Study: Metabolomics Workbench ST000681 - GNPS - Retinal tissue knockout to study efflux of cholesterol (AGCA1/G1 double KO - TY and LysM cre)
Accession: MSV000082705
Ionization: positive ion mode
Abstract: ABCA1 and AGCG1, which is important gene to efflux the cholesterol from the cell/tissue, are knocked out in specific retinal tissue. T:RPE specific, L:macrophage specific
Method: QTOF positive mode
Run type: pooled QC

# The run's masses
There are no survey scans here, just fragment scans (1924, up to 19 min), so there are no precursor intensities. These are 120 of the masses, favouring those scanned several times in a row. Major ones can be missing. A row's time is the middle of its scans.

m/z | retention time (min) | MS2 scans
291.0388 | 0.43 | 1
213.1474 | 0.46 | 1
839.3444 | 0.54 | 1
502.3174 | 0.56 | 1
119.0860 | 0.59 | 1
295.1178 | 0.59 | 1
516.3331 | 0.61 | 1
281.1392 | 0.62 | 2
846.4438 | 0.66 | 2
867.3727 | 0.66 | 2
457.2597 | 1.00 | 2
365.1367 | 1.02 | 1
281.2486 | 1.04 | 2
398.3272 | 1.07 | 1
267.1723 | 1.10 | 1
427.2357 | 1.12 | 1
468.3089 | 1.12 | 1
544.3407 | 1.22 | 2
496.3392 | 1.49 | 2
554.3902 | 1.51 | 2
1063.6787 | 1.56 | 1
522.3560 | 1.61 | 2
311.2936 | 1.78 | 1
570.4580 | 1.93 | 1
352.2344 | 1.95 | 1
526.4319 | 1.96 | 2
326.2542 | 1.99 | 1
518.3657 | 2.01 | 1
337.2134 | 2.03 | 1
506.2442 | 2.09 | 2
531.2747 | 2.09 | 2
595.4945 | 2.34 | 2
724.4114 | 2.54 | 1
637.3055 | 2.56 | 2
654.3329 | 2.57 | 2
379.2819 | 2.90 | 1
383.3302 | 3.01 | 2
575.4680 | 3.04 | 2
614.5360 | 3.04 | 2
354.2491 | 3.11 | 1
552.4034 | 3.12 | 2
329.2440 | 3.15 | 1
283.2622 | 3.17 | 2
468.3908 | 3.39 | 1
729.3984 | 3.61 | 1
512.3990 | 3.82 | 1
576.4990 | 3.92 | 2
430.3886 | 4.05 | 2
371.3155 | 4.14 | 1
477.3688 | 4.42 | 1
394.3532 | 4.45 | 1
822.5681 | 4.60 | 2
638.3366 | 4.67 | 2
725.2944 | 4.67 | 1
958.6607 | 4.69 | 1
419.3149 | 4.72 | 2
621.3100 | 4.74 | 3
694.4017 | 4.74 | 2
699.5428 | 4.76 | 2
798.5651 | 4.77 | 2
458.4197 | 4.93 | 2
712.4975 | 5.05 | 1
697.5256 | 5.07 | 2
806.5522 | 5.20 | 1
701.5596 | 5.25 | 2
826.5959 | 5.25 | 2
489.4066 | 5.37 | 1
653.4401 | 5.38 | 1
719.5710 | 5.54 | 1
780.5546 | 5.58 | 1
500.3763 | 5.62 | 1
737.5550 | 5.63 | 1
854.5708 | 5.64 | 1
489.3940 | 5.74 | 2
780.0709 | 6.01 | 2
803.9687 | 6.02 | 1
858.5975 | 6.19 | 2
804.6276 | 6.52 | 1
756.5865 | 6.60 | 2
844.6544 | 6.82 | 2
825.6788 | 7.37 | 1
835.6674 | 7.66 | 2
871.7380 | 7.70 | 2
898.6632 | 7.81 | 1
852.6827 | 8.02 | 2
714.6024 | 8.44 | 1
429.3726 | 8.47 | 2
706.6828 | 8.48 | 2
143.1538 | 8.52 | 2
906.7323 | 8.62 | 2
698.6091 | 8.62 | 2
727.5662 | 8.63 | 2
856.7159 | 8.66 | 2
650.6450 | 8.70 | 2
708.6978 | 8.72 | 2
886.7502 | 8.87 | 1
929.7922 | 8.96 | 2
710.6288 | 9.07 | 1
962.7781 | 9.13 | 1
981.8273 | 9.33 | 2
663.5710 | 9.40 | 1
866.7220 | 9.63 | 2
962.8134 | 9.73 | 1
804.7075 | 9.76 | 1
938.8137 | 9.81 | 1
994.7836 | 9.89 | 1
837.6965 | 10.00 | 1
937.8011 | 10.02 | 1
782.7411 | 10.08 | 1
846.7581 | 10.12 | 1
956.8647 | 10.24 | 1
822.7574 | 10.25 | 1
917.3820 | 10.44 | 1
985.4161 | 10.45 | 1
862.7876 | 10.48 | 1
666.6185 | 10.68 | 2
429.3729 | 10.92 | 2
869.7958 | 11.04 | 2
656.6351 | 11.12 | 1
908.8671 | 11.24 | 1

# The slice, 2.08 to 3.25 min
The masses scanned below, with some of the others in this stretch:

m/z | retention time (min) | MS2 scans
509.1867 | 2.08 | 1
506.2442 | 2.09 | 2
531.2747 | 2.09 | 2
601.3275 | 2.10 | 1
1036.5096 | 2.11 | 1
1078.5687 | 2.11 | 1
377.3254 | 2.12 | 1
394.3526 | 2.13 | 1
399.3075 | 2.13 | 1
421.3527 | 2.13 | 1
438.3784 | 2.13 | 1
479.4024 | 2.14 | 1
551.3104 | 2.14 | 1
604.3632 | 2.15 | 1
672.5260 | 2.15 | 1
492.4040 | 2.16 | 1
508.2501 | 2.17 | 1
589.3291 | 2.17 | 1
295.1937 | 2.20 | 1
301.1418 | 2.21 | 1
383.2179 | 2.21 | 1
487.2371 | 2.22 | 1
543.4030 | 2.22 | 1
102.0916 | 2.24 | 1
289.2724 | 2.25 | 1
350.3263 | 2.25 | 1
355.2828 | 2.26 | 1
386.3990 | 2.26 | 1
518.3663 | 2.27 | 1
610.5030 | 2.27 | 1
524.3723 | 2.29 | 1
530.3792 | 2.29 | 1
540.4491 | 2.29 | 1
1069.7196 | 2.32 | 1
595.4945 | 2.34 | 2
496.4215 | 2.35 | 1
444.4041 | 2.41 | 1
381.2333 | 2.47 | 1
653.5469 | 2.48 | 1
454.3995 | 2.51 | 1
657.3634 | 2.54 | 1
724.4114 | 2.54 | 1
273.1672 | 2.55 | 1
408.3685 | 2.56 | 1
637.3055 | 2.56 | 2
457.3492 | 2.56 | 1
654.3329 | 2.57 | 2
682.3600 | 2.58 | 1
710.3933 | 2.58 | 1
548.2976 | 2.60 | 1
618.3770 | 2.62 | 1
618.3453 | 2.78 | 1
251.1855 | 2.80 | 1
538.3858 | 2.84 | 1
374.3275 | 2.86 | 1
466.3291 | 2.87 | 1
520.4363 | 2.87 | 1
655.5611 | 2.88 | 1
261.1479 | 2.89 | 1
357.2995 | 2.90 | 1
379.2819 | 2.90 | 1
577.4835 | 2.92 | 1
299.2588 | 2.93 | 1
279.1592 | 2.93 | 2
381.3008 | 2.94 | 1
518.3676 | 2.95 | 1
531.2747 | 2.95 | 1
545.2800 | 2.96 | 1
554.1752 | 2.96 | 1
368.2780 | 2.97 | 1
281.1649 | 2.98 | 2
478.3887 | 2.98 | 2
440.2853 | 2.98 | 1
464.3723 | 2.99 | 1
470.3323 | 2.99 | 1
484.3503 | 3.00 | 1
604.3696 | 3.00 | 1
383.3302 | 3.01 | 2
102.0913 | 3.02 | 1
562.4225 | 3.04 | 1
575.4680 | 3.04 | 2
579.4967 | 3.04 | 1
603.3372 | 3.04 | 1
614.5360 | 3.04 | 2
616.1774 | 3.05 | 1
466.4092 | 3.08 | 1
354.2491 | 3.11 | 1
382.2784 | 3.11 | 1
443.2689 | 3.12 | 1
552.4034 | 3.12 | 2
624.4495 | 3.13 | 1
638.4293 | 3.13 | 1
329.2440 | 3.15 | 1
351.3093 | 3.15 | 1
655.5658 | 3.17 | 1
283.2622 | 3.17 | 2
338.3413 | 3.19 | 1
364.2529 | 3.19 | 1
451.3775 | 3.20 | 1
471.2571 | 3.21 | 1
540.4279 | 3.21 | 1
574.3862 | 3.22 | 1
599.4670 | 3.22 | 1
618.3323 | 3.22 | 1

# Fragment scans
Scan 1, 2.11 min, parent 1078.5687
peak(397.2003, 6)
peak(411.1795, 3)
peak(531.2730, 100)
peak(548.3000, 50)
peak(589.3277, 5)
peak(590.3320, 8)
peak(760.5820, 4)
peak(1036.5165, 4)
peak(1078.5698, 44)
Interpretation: Ion formula probably C66H80NO12+. Another ion of the same compound would help confirm this. Some main peaks are unassigned, so the spectrum may be mixed.

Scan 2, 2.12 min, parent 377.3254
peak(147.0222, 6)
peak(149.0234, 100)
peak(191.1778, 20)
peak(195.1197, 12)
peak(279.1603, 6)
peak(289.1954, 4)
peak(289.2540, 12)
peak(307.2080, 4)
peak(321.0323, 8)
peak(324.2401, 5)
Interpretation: Ion formula probably C21H45O5+. Another ion of the same compound would help confirm this.

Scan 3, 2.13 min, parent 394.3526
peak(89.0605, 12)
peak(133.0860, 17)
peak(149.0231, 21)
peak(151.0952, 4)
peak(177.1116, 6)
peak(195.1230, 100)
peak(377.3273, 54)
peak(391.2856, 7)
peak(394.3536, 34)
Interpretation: Likely formula C21H44O5 ([M+NH4]+, ion C21H48NO5+). Confidence 0.94.
Annotated peaks: m/z 151.0952 C6H15O4+; m/z 195.1230 C8H19O5+ (loss of C13H29N); m/z 377.3273 C21H45O5+ (loss of NH3); m/z 394.3536 precursor
Possible structures for C21H44O5 [M+NH4]+ (probability): 0.26 2-[2-[2-(2-tridecoxyethoxy)ethoxy]ethoxy]ethanol, CCCCCCCCCCCCCOCCOCCOCCOCCO; 0.03 2-[2-[2-[2-(11-methyldodecoxy)ethoxy]ethoxy]ethoxy]ethanol, CC(C)CCCCCCCCCCOCCOCCOCCOCCO; 0.71 something else

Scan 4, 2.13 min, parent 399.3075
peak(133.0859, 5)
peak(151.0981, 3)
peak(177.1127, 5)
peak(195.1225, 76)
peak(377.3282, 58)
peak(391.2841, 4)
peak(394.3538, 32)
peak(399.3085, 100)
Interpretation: Appears at about the same time as scan 3, and the two masses fit one molecule, C21H44O5, as [M+NH4]+ there and [M+Na]+ here. That would make the ion C21H44NaO5+.

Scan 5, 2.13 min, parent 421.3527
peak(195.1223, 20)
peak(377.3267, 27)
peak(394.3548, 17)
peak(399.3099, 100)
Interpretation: Ion formula probably C23H49O6+. This scan alone may not settle the call. Some main peaks are unassigned, so the spectrum may be mixed.

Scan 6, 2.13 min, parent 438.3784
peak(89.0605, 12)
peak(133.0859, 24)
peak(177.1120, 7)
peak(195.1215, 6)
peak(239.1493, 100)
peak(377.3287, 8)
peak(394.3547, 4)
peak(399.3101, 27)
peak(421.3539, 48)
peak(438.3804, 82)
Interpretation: Likely formula C23H48O6 ([M+NH4]+, ion C23H52NO6+). Confidence 0.96.
Annotated peaks: m/z 195.1215 C8H19O5+; m/z 239.1493 C10H23O6+ (loss of C13H29N); m/z 421.3539 C23H49O6+ (loss of NH3); m/z 438.3804 precursor
Possible structures for C23H48O6 [M+NH4]+ (probability): 0.20 2-[2-[2-[2-(2-tridecoxyethoxy)ethoxy]ethoxy]ethoxy]ethanol, CCCCCCCCCCCCCOCCOCCOCCOCCOCCO; 0.08 CCCCCCCCCCCC(C)OCCOCCOCCOCCOCCO (in silico); 0.03 CC(C)CC(C)CCCC(C)CCOCCOCCOCCOCCOCCO; 0.69 something else

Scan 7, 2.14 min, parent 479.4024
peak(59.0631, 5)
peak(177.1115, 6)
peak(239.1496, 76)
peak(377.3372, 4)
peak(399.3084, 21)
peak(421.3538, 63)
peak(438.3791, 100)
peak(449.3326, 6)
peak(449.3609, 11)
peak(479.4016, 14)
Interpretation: Ion formula probably C25H55N2O6+. Another ion of the same compound would help confirm this. Confidence 0.75.
Annotated peaks: m/z 239.1496 C10H23O6+; m/z 377.3372 C20H45N2O4+ (loss of C5H10O2); m/z 421.3538 C23H49O6+ (loss of C2H6N2); m/z 449.3609 C23H49N2O6+ (loss of C2H6); m/z 479.4016 precursor

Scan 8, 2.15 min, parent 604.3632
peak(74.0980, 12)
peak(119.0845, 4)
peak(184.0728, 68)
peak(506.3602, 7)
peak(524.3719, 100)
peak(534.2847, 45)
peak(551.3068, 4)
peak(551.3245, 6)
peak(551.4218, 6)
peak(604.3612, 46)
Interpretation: Ion formula probably C28H56NNaO9P+. Another ion of the same compound would help confirm this. Confidence 0.55.
Annotated peaks: m/z 524.3719 C26H55NO7P+ (loss of C2HNaO2); m/z 604.3612 precursor

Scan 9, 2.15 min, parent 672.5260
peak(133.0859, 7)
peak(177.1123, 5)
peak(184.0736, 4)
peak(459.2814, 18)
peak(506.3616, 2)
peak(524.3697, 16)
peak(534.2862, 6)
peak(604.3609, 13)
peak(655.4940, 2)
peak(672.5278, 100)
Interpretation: Likely formula C34H70O11 ([M+NH4]+, ion C34H74NO11+). This scan alone may not settle the call. Confidence 0.72.
Annotated peaks: m/z 133.0859 C6H13O3+; m/z 177.1123 C8H17O4+; m/z 459.2814 C20H43O11+; m/z 655.4940 C34H71O11+ (loss of NH3); m/z 672.5278 precursor
Possible structures for C34H70O11 [M+NH4]+ (probability): 0.36 CCCCCCCCCCCCCCOCCOCCOCCOCCOCCOCCOCCOCCOCCOCCO; 0.64 something else

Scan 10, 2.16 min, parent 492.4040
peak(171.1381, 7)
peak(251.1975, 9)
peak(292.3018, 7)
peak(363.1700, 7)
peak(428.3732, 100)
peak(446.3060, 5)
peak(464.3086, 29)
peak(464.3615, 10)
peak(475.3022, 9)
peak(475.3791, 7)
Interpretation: Formula candidates: C30H54NO4+, score 0.61. Assuming C30H54NO4+: assigned product ions: 475.3791 C30H51O4+, 428.3732 C25H50NO4+, 171.1381 C10H19O2+.

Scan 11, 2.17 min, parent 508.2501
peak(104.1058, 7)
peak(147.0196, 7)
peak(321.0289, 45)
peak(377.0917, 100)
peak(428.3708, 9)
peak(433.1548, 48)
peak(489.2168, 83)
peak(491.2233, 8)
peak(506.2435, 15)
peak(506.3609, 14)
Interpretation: Ion formula probably C23H42NO7P2+. What was isolated is the M+2 isotope of that ion. Confidence 0.64.

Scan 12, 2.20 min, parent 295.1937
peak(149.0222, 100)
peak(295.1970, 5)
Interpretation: Ion formula probably C14H31O4S+.

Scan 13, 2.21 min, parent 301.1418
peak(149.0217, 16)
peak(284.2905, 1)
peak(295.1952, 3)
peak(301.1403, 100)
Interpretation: The ion is C16H22NaO4+. Confidence 0.99.
Annotated peaks: m/z 149.0217 C6H6NaO3+ (loss of C10H16O); m/z 301.1403 precursor
Possible structures for C16H22O4 [M+Na]+ (probability): 0.14 Dibutyl phthalate, CCCCOC(=O)c1ccccc1C(=O)OCCCC; 0.86 something else

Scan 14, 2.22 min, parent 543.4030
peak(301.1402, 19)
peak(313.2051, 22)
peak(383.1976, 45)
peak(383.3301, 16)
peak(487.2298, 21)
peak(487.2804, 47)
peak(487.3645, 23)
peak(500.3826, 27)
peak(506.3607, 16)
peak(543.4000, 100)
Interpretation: Not annotated.

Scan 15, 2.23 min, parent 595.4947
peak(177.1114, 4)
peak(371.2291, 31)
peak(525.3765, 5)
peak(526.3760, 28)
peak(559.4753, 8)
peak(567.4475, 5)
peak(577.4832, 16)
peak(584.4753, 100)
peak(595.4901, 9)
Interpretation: Ion formula probably C36H67O6+. Another ion of the same compound would help confirm this. Some main peaks are unassigned, so the spectrum may be mixed.

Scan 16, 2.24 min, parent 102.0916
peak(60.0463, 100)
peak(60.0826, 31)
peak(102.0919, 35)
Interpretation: Ion formula probably C5H12NO+. Some main peaks are unassigned, so the spectrum may be mixed.

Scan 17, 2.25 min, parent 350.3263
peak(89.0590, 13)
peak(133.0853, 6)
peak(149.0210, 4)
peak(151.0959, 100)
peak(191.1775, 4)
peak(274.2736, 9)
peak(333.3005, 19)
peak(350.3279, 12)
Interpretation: Likely formula C19H40O4 ([M+NH4]+, ion C19H44NO4+). Confidence 0.98.
Annotated peaks: m/z 151.0959 C6H15O4+ (loss of C13H29N); m/z 274.2736 C16H36NO2+ (loss of C3H8O2); m/z 333.3005 C19H41O4+ (loss of NH3); m/z 350.3279 precursor
Possible structures for C19H40O4 [M+NH4]+ (probability): 0.50 2-[2-(2-tridecoxyethoxy)ethoxy]ethanol, CCCCCCCCCCCCCOCCOCCOCCO; 0.50 something else

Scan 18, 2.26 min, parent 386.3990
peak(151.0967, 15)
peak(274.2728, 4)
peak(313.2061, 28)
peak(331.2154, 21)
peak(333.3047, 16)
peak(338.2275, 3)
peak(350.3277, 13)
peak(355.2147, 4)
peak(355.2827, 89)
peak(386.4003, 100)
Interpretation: Ion formula probably C24H52NO2+. This scan alone may not settle the call. Some main peaks are unassigned, so the spectrum may be mixed.

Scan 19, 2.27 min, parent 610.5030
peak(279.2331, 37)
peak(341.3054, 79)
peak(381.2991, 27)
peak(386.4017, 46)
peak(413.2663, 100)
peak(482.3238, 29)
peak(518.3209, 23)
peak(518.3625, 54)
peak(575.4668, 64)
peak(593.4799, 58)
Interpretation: Ion formula probably C36H68NO6+. Confidence 0.55.
Annotated peaks: m/z 279.2331 C18H31O2+; m/z 341.3054 C21H41O3+; m/z 381.2991 C23H41O4+; m/z 575.4668 C36H63O5+ (loss of H2O + NH3); m/z 593.4799 C36H65O6+ (loss of NH3)

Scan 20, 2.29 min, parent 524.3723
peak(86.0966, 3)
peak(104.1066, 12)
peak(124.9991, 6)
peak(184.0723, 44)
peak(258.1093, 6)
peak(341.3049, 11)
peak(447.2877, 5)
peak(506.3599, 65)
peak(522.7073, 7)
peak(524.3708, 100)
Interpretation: Fragments are those of a lysophosphatidylcholine. Mass fits LPC 18:0, C26H54NO7P, as [M+H]+.
Annotated peaks: m/z 86.0966 C5H12N+; m/z 104.1066 C5H14NO+; m/z 124.9991 C2H6O4P+; m/z 184.0723 C5H15NO4P+; m/z 258.1093 C8H21NO6P+; m/z 341.3049 C21H41O3+ (loss of C5H14NO4P); m/z 447.2877 C23H44O6P+; m/z 506.3599 C26H53NO6P+ (loss of H2O); m/z 524.3708 precursor

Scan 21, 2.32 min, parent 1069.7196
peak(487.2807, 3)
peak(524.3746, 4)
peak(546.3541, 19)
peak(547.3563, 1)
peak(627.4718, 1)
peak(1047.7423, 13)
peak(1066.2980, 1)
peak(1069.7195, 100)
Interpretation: Comes out with scan 20, and together they fit one molecule, C26H54NO7P, as [M+H]+ there and [2M+Na]+ here. So this ion is probably C52H108N2NaO14P2+.

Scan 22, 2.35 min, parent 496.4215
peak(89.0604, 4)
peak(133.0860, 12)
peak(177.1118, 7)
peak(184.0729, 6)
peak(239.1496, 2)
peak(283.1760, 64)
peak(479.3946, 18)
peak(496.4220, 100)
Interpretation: Likely formula C26H54O7 ([M+NH4]+, ion C26H58NO7+). Confidence 0.99.
Annotated peaks: m/z 283.1760 C12H27O7+; m/z 479.3946 C26H55O7+ (loss of NH3); m/z 496.4220 precursor

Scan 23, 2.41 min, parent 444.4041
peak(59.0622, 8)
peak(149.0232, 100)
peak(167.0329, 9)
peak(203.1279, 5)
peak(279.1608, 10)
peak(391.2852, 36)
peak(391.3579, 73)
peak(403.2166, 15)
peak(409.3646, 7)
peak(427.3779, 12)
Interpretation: Ion formula probably C26H54NO4+.

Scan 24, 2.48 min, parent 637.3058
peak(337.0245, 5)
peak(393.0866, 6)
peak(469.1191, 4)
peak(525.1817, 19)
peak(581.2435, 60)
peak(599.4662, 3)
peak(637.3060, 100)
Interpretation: Ion formula probably C33H51O8P2+. Another ion of the same compound would help confirm this. Confidence 0.76.
Annotated peaks: m/z 393.0866 C15H23O8P2+; m/z 469.1191 C21H27O8P2+ (loss of C12H24); m/z 525.1817 C25H35O8P2+ (loss of C8H16); m/z 581.2435 C29H43O8P2+ (loss of C4H8); m/z 637.3060 precursor

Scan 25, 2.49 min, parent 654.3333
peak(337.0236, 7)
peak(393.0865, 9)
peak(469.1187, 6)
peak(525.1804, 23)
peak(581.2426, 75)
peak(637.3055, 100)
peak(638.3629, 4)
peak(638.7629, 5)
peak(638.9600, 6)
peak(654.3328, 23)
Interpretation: [M+NH4]+ of C33H50O8P2; best candidate, uncertain: CC(C)(C)c1ccc(OP2(=O)OCC3(CO2)COP(=O)(Oc2ccc(C(C)(C)C)cc2C(C)(C)C)OC3)c(C(C)(C)C)c1. Confidence 0.63.
Annotated peaks: m/z 393.0865 C15H23O8P2+; m/z 469.1187 C21H27O8P2+ (loss of C12H27N); m/z 525.1804 C25H35O8P2+ (loss of C8H19N); m/z 581.2426 C29H43O8P2+ (loss of C4H11N); m/z 637.3055 C33H51O8P2+ (loss of NH3); m/z 654.3328 precursor
Possible structures for C33H50O8P2 [M+NH4]+ (probability): 0.63 CC(C)(C)c1ccc(OP2(=O)OCC3(CO2)COP(=O)(Oc2ccc(C(C)(C)C)cc2C(C)(C)C)OC3)c(C(C)(C)C)c1; 0.37 something else

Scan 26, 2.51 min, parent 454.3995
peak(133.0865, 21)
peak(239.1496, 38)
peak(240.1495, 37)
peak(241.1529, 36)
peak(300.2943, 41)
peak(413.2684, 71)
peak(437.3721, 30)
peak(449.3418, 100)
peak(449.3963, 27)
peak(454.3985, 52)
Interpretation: Mass differences fit NH3 to 437.3721. By mass alone: 133.0865 C6H13O3+. Commonly read as 133.0865 (polyethylene glycol unit), though other structures fit.

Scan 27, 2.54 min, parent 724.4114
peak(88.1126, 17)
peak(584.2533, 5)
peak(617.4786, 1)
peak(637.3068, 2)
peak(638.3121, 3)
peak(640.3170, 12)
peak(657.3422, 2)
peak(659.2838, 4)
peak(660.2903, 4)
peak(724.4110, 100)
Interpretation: By mass alone: 88.1126 C5H14N+. Formula candidates: C34H62NO15+, score 0.14.

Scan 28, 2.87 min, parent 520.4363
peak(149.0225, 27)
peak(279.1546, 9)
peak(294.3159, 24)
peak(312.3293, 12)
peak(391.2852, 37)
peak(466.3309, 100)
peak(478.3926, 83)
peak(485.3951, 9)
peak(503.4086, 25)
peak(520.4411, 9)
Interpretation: Ion formula probably C32H58NO4+.

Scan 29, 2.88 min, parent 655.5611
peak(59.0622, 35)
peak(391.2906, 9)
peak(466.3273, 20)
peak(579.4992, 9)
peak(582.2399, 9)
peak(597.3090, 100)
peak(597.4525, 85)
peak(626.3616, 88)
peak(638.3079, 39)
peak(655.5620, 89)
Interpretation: Ion formula probably C38H75N2O6+. Another ion of the same compound would help confirm this. Some main peaks are unassigned, so the spectrum may be mixed.

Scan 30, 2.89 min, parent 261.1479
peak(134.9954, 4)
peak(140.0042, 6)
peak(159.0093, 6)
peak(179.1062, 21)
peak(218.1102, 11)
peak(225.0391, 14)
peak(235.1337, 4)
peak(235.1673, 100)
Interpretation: Ion formula probably C16H21O3+. Another ion of the same compound would help confirm this. Some main peaks are unassigned, so the spectrum may be mixed.

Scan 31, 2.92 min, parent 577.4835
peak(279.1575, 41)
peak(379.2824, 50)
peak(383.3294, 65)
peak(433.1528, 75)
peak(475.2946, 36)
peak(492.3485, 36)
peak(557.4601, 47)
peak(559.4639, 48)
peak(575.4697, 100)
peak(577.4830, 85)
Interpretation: Ion formula probably C36H65O5+. Some main peaks are unassigned, so the spectrum may be mixed.

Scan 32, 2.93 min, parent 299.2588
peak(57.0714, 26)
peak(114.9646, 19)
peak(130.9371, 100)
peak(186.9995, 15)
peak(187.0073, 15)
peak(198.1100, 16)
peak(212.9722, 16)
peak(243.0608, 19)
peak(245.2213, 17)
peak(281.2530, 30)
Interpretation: Likely formula C18H34O3 ([M+H]+, ion C18H35O3+). Some main peaks are unassigned, so the spectrum may be mixed.

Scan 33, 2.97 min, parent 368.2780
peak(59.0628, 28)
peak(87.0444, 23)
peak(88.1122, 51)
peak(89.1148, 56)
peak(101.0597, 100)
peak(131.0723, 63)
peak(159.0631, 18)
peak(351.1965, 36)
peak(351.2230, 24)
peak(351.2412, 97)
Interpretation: By mass alone: 88.1122 C5H14N+, 87.0444 C4H7O2+. Formula candidates: C21H38NO4+, score 0.24.

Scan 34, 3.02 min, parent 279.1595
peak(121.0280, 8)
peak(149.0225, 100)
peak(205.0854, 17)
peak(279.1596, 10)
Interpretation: [M+H]+ of C16H22O4; a weak lead is Dibutyl phthalate, CCCCOC(=O)c1ccccc1C(=O)OCCCC or something close to it. Confidence 0.52. Likely class: Benzene and substituted derivatives.
Annotated peaks: m/z 121.0280 C7H5O2+ (loss of C9H18O2); m/z 149.0225 C8H5O3+ (loss of C8H18O); m/z 205.0854 C12H13O3+ (loss of C4H10O); m/z 279.1596 precursor

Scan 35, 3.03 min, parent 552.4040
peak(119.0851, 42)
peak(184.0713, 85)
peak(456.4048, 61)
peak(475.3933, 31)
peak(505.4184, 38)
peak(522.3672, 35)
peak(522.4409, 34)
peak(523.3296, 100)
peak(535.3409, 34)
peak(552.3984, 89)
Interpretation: Ion formula probably C28H59NO7P+.

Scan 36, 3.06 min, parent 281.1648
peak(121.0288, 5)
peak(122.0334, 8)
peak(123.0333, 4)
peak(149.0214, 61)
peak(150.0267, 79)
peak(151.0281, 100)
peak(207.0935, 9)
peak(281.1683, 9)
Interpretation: Ion formula probably C16H23O4+. What was isolated is the M+2 isotope of that ion.

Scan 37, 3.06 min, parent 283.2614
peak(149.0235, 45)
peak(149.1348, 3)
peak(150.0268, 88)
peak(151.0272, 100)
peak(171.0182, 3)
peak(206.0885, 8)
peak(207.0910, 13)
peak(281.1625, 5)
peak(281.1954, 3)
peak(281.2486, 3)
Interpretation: Ion formula probably C18H35O2+. May be an in-source fragment. Some main peaks are unassigned, so the spectrum may be mixed.

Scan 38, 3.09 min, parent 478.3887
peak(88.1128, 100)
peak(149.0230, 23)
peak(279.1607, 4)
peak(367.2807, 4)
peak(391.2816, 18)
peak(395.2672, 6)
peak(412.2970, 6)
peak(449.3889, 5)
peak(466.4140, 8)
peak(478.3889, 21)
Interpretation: Ion formula probably C29H52NO4+. Confidence 0.83.
Annotated peaks: m/z 88.1128 C5H14N+; m/z 149.0230 C8H5O3+; m/z 279.1607 C16H23O4+ (loss of C13H29N); m/z 391.2816 C24H39O4+ (loss of C5H13N); m/z 478.3889 precursor

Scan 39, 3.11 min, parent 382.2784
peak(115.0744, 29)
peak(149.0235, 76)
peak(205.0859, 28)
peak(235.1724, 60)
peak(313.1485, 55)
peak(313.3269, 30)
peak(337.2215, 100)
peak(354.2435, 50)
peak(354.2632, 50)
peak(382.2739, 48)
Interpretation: No confident match or formula.

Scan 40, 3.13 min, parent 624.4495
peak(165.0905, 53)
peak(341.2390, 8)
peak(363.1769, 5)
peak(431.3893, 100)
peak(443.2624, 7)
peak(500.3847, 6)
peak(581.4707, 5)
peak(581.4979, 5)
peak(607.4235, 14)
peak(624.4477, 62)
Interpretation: Likely formula C35H58O8 ([M+NH4]+, ion C35H62NO8+). Confidence 0.95. Likely class: Prenol lipids.
Annotated peaks: m/z 165.0905 C10H13O2+; m/z 431.3893 C29H51O2+ (loss of C6H11NO6); m/z 443.2624 C23H39O8+ (loss of C12H23N); m/z 607.4235 C35H59O8+ (loss of NH3); m/z 624.4477 precursor
Possible structures for C35H58O8 [M+NH4]+ (probability): 0.23 Cc1c(C)c2c(c(C)c1OC1OC(C(=O)O)C(O)C(O)C1O)CCC(C)(CCCC(C)CCCC(C)CCCC(C)C)O2 (in silico); 0.77 something else

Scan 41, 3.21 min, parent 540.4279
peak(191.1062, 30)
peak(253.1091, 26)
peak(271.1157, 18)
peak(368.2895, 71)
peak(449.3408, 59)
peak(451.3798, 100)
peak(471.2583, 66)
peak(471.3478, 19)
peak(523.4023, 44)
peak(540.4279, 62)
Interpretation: Ion formula probably C31H58NO6+. Another ion of the same compound would help confirm this. Confidence 0.64.
Annotated peaks: m/z 191.1062 C12H15O2+; m/z 271.1157 C13H19O6+; m/z 523.4023 C31H55O6+ (loss of NH3); m/z 540.4279 precursor

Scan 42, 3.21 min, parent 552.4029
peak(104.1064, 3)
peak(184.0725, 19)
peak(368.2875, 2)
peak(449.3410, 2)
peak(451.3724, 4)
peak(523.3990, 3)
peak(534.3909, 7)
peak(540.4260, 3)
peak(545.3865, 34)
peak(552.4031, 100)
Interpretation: lysophosphatidylcholine; LPC 20:0; C28H58NO7P; [M+H]+.
Annotated peaks: m/z 104.1064 C5H14NO+; m/z 184.0725 C5H15NO4P+; m/z 534.3909 C28H57NO6P+ (loss of H2O); m/z 552.4031 precursor

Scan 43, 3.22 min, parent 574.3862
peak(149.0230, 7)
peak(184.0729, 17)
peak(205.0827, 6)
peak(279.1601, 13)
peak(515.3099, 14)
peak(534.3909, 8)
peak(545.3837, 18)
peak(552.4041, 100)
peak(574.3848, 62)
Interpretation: The ion is C28H58NNaO7P+.

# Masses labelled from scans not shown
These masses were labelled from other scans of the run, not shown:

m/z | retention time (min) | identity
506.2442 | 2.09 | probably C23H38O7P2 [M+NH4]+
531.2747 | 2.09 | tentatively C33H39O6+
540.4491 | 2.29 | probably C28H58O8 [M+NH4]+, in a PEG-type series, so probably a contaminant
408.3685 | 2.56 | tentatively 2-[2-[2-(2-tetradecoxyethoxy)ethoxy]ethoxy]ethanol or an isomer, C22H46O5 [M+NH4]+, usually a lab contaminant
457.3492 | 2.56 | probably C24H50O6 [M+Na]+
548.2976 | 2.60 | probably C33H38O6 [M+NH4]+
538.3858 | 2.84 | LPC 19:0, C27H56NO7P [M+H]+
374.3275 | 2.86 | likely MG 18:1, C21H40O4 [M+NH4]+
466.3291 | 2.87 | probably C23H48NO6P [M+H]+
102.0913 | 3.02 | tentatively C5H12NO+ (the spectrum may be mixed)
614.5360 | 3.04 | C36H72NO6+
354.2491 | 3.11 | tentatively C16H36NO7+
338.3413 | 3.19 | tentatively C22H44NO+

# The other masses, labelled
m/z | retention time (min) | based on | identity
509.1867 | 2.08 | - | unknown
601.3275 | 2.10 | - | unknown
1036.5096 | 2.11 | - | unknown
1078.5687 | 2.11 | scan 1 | tentatively C66H80NO12+ (the spectrum may be mixed)
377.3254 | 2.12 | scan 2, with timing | probably [M+H]+ of the molecule that gives 394.3526 (C21H44O5), in a PEG-type series, so probably a contaminant
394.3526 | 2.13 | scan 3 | probably C21H44O5 [M+NH4]+, in a PEG-type series, so probably a contaminant
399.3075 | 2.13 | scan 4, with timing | probably [M+Na]+ of the molecule that gives 394.3526 (C21H44O5), in a PEG-type series, so probably a contaminant
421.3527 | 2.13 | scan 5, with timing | probably [M+H]+ of the molecule that gives 438.3784 (C23H48O6), in a PEG-type series, so probably a contaminant
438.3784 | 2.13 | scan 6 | probably C23H48O6 [M+NH4]+, in a PEG-type series, so probably a contaminant
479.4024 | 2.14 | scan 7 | tentatively C25H55N2O6+
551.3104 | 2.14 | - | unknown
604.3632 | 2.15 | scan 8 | tentatively C28H56NNaO9P+
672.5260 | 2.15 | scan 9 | probably C34H70O11 [M+NH4]+, in a PEG-type series, so probably a contaminant
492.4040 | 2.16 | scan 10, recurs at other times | unknown (perhaps background, or a peak's tail)
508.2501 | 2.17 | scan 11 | perhaps an isotope peak of C23H42NO7P2+
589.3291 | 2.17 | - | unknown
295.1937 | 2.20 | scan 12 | tentatively C14H31O4S+
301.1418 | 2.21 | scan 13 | C16H22NaO4+
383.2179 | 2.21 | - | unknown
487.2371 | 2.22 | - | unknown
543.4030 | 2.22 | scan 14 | unknown
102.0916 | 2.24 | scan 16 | tentatively C5H12NO+ (the spectrum may be mixed)
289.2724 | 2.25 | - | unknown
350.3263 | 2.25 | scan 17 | probably C19H40O4 [M+NH4]+
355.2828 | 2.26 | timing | probably [M+Na]+ of the molecule that gives 350.3263 (C19H40O4)
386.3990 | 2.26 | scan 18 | tentatively C24H52NO2+ (the spectrum may be mixed)
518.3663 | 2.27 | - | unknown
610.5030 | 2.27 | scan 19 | tentatively C36H68NO6+
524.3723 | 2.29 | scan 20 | LPC 18:0, C26H54NO7P [M+H]+
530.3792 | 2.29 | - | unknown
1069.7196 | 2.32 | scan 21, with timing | probably [2M+Na]+ of the molecule that gives 524.3723 (LPC 18:0)
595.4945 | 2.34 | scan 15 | tentatively C36H67O6+ (the spectrum may be mixed)
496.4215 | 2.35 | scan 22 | probably C26H54O7 [M+NH4]+, in a PEG-type series, so probably a contaminant
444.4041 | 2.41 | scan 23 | tentatively C26H54NO4+
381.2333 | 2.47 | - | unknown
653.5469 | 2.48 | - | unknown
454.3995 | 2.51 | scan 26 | unknown
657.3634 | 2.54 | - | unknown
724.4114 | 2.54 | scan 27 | unknown
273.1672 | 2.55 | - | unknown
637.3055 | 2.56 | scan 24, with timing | probably [M+H]+ of the molecule that gives 654.3329 (C33H50O8P2), usually a lab contaminant
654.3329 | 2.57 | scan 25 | tentatively CC(C)(C)c1ccc(OP2(=O)OCC3(CO2)COP(=O)(Oc2ccc(C(C)(C)C)cc2C(C)(C)C)OC3)c(C(C)(C)C)c1, C33H50O8P2 [M+NH4]+, usually a lab contaminant
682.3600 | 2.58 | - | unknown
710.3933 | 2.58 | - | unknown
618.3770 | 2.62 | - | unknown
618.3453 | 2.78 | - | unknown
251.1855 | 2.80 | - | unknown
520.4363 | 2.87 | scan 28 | tentatively C32H58NO4+
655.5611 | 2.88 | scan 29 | tentatively C38H75N2O6+ (the spectrum may be mixed)
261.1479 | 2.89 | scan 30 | tentatively C16H21O3+ (the spectrum may be mixed)
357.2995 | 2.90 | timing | probably [M+H]+ of the molecule that gives 374.3275 (likely MG 18:1)
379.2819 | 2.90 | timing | probably [M+Na]+ of the molecule that gives 374.3275 (likely MG 18:1)
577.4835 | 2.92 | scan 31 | tentatively C36H65O5+ (the spectrum may be mixed)
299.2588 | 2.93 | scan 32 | probably C18H34O3 [M+H]+ (the spectrum may be mixed)
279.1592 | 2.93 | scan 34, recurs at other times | tentatively Dibutyl phthalate or an isomer, C16H22O4 [M+H]+, usually a lab contaminant (perhaps background, or a peak's tail)
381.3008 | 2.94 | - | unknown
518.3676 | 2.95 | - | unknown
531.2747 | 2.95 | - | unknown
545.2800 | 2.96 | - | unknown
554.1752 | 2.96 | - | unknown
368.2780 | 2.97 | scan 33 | unknown
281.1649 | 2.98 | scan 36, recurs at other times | perhaps an isotope peak of C16H23O4+ (perhaps background, or a peak's tail)
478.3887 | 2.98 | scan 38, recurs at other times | tentatively C29H52NO4+ (perhaps background, or a peak's tail)
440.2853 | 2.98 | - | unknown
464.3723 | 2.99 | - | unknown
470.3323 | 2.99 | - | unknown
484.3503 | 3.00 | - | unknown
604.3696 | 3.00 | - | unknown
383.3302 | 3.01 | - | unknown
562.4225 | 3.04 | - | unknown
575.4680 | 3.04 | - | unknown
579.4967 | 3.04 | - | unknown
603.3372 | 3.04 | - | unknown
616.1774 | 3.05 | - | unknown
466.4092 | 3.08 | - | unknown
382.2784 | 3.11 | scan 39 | unknown
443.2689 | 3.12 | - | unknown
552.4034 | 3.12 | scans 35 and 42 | LPC 20:0, C28H58NO7P [M+H]+
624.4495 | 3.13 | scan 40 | probably C35H58O8 [M+NH4]+
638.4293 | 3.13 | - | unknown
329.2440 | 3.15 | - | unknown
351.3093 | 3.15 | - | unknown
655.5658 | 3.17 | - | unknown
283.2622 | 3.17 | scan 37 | tentatively C18H35O2+ (the spectrum may be mixed)
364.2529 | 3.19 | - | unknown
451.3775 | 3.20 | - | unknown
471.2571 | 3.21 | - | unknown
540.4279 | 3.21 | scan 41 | tentatively C31H58NO6+
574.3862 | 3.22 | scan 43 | probably C28H58NNaO7P+
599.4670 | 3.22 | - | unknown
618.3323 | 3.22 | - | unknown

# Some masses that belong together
- At 2.13 min, 3 masses probably come from one molecule, C21H44O5, in a PEG-type series, so probably a contaminant: 394.3526 [M+NH4]+, 377.3254 [M+H]+ and 399.3075 [M+Na]+.
- At 2.13 min, 2 masses probably come from one molecule, C23H48O6, in a PEG-type series, so probably a contaminant: 438.3784 [M+NH4]+ and 421.3527 [M+H]+.
- At 2.25 min, 2 masses probably come from one molecule, C19H40O4: 350.3263 [M+NH4]+ and 355.2828 [M+Na]+.
- At 2.29 min, 2 masses probably come from one molecule, LPC 18:0 (C26H54NO7P): 524.3723 [M+H]+ and 1069.7196 [2M+Na]+.
- At 2.57 min, 2 masses probably come from one molecule, tentatively CC(C)(C)c1ccc(OP2(=O)OCC3(CO2)COP(=O)(Oc2ccc(C(C)(C)C)cc2C(C)(C)C)OC3)c(C(C)(C)C)c1 (C33H50O8P2), usually a lab contaminant: 654.3329 [M+NH4]+ and 637.3055 [M+H]+.
- At 2.86 min, 3 masses probably come from one molecule, likely MG 18:1 (C21H40O4): 374.3275 [M+NH4]+, 357.2995 [M+H]+ and 379.2819 [M+Na]+.